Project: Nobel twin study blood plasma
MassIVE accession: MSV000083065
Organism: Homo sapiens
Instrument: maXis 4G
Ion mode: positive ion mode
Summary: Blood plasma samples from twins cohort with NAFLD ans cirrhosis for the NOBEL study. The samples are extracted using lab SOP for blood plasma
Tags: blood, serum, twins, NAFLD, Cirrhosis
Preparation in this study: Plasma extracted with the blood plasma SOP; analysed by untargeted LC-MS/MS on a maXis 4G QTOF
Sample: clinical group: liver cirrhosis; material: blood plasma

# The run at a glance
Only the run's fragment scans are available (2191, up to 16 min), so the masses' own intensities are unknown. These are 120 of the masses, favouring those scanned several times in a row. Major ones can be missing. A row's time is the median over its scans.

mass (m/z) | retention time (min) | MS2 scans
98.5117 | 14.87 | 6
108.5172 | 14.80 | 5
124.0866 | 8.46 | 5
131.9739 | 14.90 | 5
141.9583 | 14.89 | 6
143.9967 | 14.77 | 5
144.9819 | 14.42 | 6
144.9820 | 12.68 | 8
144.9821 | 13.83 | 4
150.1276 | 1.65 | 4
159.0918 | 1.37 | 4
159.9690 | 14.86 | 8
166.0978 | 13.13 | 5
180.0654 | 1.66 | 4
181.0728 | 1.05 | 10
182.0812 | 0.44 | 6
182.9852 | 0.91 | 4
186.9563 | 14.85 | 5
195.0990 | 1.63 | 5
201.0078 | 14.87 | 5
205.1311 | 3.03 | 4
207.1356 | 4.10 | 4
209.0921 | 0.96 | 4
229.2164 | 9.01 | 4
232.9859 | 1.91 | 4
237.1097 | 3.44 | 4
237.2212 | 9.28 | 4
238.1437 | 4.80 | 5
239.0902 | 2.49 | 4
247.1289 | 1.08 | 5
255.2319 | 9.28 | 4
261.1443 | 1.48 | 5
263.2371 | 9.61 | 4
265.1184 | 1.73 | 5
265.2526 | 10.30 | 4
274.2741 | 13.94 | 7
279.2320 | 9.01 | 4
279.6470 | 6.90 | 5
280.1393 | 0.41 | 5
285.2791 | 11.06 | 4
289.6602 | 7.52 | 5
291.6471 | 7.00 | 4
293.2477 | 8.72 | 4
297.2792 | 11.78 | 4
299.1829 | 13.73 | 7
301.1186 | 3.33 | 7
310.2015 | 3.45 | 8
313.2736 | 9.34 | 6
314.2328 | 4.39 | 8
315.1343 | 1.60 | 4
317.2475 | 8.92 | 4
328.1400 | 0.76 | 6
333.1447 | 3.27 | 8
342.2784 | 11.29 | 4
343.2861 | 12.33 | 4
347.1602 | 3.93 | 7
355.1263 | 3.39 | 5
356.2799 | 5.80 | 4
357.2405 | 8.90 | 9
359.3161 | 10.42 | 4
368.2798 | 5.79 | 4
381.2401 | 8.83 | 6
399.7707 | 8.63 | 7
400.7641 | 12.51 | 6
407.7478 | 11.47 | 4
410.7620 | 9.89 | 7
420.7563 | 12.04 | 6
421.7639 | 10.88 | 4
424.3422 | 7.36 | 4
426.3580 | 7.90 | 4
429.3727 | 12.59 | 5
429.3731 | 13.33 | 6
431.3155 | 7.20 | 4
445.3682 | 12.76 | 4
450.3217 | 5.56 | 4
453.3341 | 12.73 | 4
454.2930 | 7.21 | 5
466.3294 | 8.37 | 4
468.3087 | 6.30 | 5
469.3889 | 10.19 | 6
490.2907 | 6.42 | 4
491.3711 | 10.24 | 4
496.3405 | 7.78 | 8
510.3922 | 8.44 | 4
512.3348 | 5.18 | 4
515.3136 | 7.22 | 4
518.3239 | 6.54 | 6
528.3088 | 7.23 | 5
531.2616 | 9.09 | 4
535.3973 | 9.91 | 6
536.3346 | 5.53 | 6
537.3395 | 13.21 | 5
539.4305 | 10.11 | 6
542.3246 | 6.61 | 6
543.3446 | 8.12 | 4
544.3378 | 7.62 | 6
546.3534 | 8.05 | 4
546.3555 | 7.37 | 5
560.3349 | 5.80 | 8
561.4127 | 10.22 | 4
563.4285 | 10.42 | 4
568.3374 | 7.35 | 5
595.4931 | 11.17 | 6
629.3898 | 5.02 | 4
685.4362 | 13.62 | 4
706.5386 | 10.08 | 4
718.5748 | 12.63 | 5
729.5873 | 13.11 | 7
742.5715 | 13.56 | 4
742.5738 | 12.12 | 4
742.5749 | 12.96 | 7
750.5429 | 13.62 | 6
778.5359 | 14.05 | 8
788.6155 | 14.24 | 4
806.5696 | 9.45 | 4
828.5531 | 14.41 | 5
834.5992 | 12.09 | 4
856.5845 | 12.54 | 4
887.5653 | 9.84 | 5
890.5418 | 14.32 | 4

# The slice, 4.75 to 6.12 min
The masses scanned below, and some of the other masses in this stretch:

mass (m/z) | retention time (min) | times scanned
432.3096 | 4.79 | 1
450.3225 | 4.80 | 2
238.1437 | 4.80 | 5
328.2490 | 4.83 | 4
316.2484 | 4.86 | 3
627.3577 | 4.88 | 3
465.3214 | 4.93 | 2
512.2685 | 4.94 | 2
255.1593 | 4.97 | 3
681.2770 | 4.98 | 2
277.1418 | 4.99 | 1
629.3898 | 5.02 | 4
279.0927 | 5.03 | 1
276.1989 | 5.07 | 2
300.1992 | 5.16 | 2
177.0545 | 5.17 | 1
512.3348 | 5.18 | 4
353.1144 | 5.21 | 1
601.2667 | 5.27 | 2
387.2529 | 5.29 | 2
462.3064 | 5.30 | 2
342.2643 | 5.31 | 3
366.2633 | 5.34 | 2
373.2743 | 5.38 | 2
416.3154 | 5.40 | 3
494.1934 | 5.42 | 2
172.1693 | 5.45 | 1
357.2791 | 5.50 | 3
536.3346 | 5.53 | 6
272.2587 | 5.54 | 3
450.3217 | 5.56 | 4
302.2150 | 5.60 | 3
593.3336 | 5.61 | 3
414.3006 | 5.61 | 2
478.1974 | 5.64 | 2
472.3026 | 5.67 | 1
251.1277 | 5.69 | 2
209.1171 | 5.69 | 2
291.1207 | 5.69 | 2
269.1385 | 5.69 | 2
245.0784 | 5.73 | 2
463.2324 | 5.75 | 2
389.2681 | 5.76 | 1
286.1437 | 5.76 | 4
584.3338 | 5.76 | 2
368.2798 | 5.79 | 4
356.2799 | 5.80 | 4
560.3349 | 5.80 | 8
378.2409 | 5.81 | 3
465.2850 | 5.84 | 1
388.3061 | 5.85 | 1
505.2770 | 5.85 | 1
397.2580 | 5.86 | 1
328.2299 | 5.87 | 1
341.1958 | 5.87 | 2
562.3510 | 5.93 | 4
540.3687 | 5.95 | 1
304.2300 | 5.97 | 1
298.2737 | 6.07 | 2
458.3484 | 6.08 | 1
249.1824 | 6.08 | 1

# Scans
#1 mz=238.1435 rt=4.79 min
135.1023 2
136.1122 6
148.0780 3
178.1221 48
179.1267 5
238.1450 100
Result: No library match. Formula candidates: C13H20NO3+ 0.30. Neutral losses: C2H4O2 to 178.1221. Fragments with one fitting formula: 136.1122 C9H14N+.

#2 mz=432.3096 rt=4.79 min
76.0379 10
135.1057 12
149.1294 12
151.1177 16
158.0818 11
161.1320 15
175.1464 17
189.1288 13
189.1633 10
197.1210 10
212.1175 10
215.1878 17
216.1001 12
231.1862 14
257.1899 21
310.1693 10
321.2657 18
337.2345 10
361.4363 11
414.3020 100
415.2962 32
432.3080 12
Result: The ion is C26H42NO4+. A better scan would help confirm this.

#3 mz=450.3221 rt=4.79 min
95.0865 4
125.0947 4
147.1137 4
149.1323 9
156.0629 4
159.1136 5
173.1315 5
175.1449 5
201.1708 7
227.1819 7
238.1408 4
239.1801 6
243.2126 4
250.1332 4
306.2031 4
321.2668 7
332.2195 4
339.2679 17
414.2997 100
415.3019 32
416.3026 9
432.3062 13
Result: [M+H]+ of C26H43NO5; best candidate, uncertain: glycodeoxycholic acid, CC(CCC(=O)NCC(=O)O)C1CCC2C3CCC4CC(O)CCC4(C)C3CC(O)C12C. Likely class: Steroids and steroid derivatives. A better scan would help confirm this.
Structure candidates for C26H43NO5 [M+H]+, most likely first: 0.53 glycodeoxycholic acid, CC(CCC(=O)NCC(=O)O)C1CCC2C3CCC4CC(O)CCC4(C)C3CC(O)C12C | 0.47 none of these
Peak formulas, by exact mass: 414.2997 C26H40NO3+ loss of 2 H2O | 339.2679 C24H35O+ | 173.1315 C13H17+ | 149.1323 C11H17+

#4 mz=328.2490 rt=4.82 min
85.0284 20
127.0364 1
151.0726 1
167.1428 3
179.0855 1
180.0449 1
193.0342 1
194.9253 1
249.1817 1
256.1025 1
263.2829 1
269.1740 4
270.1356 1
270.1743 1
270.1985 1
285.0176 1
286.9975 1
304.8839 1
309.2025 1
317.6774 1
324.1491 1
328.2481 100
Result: Tentative composition C18H34NO4+. Likely class: Fatty Acyls.
Peak formulas, by exact mass: 328.2481 C18H34NO4+ (precursor) | 269.1740 C15H25O4+ loss of C3H9N | 167.1428 C11H19O+ | 85.0284 C4H5O2+

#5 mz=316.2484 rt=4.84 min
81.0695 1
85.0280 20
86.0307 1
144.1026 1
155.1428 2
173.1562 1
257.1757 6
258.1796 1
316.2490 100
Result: The ion is C17H34NO4+. Likely class: Fatty Acyls. A better scan would help confirm this.
Peak formulas, by exact mass: 316.2490 C17H34NO4+ (precursor) | 155.1428 C10H19O+ | 85.0280 C4H5O2+

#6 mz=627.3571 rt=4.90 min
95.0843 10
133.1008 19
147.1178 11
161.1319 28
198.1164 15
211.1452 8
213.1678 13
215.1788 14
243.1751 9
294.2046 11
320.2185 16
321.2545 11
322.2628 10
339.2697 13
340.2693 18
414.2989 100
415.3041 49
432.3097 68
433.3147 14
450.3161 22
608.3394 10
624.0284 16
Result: [M+H]+ of C32H51NO11; a weak lead is Glycochenodeoxycholic acid 3-glucuronide, CC(CCC(=O)NCC(=O)O)C1CCC2C3C(O)CC4CC(OC5OC(C(=O)O)C(O)C(O)C5O)CCC4(C)C3CCC12C or something close to it. Likely class: Steroids and steroid derivatives. The selected precursor is its M+1 isotope peak.

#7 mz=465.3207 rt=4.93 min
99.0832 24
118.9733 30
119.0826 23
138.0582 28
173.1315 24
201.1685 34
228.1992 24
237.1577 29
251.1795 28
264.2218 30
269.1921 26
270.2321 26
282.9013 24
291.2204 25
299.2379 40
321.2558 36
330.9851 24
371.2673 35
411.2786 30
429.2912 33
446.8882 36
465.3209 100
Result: Tentative composition C27H45O6+. Much of the strong signal is not assigned to this ion.

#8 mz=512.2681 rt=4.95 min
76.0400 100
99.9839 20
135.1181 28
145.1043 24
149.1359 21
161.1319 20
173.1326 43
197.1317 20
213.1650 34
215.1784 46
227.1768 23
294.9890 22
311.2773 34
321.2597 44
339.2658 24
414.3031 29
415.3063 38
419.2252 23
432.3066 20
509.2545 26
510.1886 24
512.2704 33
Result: Tentative composition C26H42NO7S+.

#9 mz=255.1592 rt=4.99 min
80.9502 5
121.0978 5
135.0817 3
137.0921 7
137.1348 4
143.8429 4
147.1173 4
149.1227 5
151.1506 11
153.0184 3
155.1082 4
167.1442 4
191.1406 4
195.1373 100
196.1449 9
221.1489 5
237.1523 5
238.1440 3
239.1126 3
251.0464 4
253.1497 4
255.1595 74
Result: Likely formula C14H22O4 ([M+H]+, ion C14H23O4+).
Peak formulas, by exact mass: 255.1595 C14H23O4+ (precursor) | 195.1373 C12H19O2+ loss of C2H4O2

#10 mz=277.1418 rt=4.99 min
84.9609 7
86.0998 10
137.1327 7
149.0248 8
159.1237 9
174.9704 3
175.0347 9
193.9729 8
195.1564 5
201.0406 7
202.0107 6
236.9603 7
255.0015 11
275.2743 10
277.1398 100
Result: Elutes with scan 9, and the two masses fit one molecule, C14H22O4, as [M+H]+ there and [M+Na]+ here. So this ion is probably C14H22NaO4+.

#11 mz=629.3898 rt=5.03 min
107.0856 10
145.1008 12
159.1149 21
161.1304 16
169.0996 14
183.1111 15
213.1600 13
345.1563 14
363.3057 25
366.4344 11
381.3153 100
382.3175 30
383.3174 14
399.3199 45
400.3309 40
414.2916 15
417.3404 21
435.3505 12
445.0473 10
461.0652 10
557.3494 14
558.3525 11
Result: Tentative composition C33H57O11+. A better scan would help confirm this. Much of the strong signal is not assigned to this ion.

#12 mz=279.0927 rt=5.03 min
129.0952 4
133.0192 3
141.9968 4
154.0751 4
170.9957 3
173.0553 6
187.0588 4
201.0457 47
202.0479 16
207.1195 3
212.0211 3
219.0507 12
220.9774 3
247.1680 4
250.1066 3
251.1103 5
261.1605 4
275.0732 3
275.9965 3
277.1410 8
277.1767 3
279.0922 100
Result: [M+H]+ of C18H15OP; best candidate, uncertain: Triphenylphosphine oxide, O=P(c1ccccc1)(c1ccccc1)c1ccccc1. Likely class: Benzene and substituted derivatives.
Structure candidates for C18H15OP [M+H]+, most likely first: 0.56 Triphenylphosphine oxide, O=P(c1ccccc1)(c1ccccc1)c1ccccc1 | 0.44 none of these
Peak formulas, by exact mass: 279.0922 C18H16OP+ (precursor) | 201.0457 C12H10OP+ loss of C6H6

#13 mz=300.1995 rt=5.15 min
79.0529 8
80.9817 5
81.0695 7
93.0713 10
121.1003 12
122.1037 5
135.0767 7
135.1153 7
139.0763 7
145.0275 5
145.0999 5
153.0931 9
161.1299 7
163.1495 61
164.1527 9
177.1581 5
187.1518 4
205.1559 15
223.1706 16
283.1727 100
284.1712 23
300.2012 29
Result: Tentative composition C16H30NO2S+.

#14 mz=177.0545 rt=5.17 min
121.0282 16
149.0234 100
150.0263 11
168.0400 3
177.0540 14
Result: [M+H-H2O]+ of C10H10O4; a weak lead is Monoethyl phthalate, CCOC(=O)c1ccccc1C(=O)O or something close to it. Likely class: Benzene and substituted derivatives.
Structure candidates for C10H10O4 [M+H-H2O]+, most likely first: 0.40 Monoethyl phthalate, CCOC(=O)c1ccccc1C(=O)O | 0.60 none of these
Peak formulas, by exact mass: 177.0540 C10H9O3+ (precursor) | 149.0234 C8H5O3+ loss of C2H4 | 121.0282 C7H5O2+ loss of C3H4O

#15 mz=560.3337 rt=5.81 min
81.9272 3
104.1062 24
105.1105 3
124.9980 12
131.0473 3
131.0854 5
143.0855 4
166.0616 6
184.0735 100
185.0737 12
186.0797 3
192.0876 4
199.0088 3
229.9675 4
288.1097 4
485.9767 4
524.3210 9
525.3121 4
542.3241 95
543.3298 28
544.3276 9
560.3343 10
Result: Probably LPC 20:4;O, C28H50NO8P, as [M+H]+.
Peak formulas, by exact mass: 560.3343 C28H51NO8P+ (precursor) | 542.3241 C28H49NO7P+ loss of H2O | 184.0735 C5H15NO4P+ | 166.0616 C5H13NO3P+ | 131.0854 C10H11+ | 104.1062 C5H14NO+

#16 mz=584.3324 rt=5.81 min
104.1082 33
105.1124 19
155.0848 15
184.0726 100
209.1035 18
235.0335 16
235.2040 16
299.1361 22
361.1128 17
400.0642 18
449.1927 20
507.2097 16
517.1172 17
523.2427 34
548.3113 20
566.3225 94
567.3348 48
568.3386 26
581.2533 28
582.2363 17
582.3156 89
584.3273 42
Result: Tentative composition C28H52NNaO8P+.

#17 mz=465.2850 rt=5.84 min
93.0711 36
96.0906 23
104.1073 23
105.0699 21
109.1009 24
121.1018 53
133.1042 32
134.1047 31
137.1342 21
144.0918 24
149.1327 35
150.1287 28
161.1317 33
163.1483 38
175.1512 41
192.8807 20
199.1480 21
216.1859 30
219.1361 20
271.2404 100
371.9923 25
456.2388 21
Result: Likely formula C26H40O7 ([M+H]+, ion C26H41O7+). Much of the strong signal is not assigned to this ion.

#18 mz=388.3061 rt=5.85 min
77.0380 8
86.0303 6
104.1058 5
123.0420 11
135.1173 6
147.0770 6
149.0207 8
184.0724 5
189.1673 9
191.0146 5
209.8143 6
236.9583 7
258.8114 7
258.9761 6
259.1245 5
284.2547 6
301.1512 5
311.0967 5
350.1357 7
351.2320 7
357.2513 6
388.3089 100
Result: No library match. No confident formula. Fragments with one fitting formula: 77.0380 C6H5+.

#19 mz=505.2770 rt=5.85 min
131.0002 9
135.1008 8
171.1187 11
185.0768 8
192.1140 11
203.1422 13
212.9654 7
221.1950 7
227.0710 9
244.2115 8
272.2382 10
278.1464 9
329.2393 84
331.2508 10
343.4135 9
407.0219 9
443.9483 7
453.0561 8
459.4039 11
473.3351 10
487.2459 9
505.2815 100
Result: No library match. No confident formula. Fragments with one fitting formula: 135.1008 C6H15O3+.

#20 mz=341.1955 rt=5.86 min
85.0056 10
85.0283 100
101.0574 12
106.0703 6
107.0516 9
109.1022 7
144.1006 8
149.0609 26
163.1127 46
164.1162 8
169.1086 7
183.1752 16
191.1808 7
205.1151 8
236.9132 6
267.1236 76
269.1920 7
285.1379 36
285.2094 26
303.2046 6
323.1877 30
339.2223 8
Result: Tentative composition C18H29O6+. A better scan would help confirm this.

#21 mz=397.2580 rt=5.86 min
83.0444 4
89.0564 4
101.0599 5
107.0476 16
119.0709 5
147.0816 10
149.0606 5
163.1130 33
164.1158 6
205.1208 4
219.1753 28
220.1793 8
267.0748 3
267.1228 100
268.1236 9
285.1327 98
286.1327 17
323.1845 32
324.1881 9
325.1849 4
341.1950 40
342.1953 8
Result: Likely formula C22H36O6 ([M+H]+, ion C22H37O6+). A better scan would help confirm this.
Structure candidates for C22H36O6 [M+H]+, most likely first: 0.16 CC(C)(C)c1cc(CCC(=O)OCC(CO)(CO)CO)cc(C(C)(C)C)c1O | 0.09 3,4-dibutoxy-2-heptyl-5,6-dihydroxybenzoic acid, CCCCCCCc1c(OCCCC)c(OCCCC)c(O)c(O)c1C(=O)O | 0.75 none of these
Peak formulas, by exact mass: 341.1950 C18H29O6+ loss of C4H8 | 323.1845 C18H27O5+ loss of C4H10O | 285.1327 C14H21O6+ | 267.1228 C14H19O5+ | 101.0599 C5H9O2+

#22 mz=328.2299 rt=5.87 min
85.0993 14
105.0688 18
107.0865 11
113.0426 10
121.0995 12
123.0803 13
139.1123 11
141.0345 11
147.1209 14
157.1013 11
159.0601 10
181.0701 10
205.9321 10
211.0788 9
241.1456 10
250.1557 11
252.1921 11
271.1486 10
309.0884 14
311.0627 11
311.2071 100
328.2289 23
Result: Tentative composition C18H34NO2S+. A better scan would help confirm this.

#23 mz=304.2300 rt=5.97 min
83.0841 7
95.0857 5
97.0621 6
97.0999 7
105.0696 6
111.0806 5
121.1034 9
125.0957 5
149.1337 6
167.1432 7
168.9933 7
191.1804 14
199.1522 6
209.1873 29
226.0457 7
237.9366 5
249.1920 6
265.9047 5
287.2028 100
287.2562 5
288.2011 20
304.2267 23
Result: Tentative composition C16H34NO2S+. A better scan would help confirm this.
Peak formulas, by exact mass: 304.2267 C16H34NO2S+ (precursor) | 287.2028 C16H31O2S+ loss of NH3 | 167.1432 C11H19O+ | 125.0957 C8H13O+ | 111.0806 C7H11O+ | 105.0696 C8H9+ | 95.0857 C7H11+

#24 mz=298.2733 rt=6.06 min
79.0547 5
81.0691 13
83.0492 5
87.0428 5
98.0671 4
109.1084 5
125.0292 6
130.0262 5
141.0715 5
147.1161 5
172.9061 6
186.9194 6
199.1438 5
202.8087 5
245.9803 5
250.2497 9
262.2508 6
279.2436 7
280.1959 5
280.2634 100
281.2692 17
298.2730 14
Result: Tentative composition C18H36NO2+.
Peak formulas, by exact mass: 298.2730 C18H36NO2+ (precursor) | 280.2634 C18H34NO+ loss of H2O | 147.1161 C11H15+ | 83.0492 C5H7O+ | 81.0691 C6H9+ | 79.0547 C6H7+

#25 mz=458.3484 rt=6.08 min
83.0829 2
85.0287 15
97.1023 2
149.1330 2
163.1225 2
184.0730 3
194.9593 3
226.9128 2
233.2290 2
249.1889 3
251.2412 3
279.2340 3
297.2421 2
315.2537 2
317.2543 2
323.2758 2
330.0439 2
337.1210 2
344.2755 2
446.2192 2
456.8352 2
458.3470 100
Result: Tentative composition C25H48NO6+. A better scan would help confirm this.

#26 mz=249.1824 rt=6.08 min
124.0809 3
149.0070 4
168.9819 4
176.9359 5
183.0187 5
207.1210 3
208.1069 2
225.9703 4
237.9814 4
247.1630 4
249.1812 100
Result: The ion is C14H26NaO2+. Another ion of the same compound would help confirm this.

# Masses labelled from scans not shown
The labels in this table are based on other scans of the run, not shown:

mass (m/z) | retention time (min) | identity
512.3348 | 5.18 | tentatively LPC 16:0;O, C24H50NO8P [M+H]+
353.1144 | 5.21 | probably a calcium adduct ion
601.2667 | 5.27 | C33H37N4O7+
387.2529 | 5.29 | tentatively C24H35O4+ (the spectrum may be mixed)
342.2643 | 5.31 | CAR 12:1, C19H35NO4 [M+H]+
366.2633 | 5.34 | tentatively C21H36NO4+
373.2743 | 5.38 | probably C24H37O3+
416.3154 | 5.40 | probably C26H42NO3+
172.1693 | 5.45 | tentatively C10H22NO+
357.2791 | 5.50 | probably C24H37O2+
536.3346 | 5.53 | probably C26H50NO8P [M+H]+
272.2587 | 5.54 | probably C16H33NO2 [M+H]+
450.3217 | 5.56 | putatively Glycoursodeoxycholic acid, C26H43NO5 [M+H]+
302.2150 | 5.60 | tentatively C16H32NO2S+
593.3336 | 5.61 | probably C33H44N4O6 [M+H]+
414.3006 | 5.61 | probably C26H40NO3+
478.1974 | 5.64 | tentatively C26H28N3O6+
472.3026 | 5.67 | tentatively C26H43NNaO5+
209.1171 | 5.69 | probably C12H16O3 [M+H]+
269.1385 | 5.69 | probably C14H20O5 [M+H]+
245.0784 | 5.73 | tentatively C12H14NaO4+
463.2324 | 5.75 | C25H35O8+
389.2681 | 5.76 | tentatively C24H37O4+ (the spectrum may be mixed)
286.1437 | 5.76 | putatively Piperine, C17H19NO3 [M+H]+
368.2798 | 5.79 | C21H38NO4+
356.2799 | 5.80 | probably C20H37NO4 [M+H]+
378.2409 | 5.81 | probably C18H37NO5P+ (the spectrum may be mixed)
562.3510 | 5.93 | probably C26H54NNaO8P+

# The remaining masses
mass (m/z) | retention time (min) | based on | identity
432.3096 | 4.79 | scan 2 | probably C26H42NO4+
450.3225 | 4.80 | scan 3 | tentatively glycodeoxycholic acid, C26H43NO5 [M+H]+
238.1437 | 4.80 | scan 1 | not assigned
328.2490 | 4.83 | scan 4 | tentatively C18H34NO4+
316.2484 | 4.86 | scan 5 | probably C17H34NO4+
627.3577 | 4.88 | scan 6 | perhaps an isotope peak of C32H52NO11+
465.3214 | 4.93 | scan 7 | tentatively C27H45O6+ (the spectrum may be mixed)
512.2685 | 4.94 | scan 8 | tentatively C26H42NO7S+
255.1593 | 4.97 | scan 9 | probably C14H22O4 [M+H]+
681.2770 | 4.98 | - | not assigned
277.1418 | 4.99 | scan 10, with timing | probably [M+Na]+ of the molecule that gives 255.1593 (C14H22O4)
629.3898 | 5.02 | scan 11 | tentatively C33H57O11+ (the spectrum may be mixed)
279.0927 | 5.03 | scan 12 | tentatively Triphenylphosphine oxide, C18H15OP [M+H]+, usually a lab contaminant
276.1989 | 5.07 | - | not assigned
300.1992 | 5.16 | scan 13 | tentatively C16H30NO2S+
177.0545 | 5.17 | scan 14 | tentatively Monoethyl phthalate or an isomer, C10H10O4 [M+H-H2O]+, usually a lab contaminant
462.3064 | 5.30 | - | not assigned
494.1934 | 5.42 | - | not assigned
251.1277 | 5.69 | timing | probably [M+H-H2O]+ of the molecule that gives 269.1385 (C14H20O5)
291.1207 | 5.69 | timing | probably [M+Na]+ of the molecule that gives 269.1385 (C14H20O5)
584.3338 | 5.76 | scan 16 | tentatively C28H52NNaO8P+
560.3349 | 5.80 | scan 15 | likely LPC 20:4;O, C28H50NO8P [M+H]+
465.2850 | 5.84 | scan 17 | probably C26H40O7 [M+H]+ (the spectrum may be mixed)
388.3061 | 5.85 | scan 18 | not assigned
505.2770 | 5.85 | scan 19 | not assigned
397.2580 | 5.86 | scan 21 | probably C22H36O6 [M+H]+
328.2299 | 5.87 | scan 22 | tentatively C18H34NO2S+
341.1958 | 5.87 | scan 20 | tentatively C18H29O6+
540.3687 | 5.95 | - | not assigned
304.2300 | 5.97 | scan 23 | tentatively C16H34NO2S+
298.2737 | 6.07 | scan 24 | tentatively C18H36NO2+
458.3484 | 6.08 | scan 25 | tentatively C25H48NO6+
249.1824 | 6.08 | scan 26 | probably C14H26NaO2+

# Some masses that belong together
- At 4.97 min, 2 masses probably come from one molecule, C14H22O4: 255.1593 [M+H]+ and 277.1418 [M+Na]+.
- At 5.69 min, 3 masses probably come from one molecule, C14H20O5: 269.1385 [M+H]+, 291.1207 [M+Na]+ and 251.1277 [M+H-H2O]+.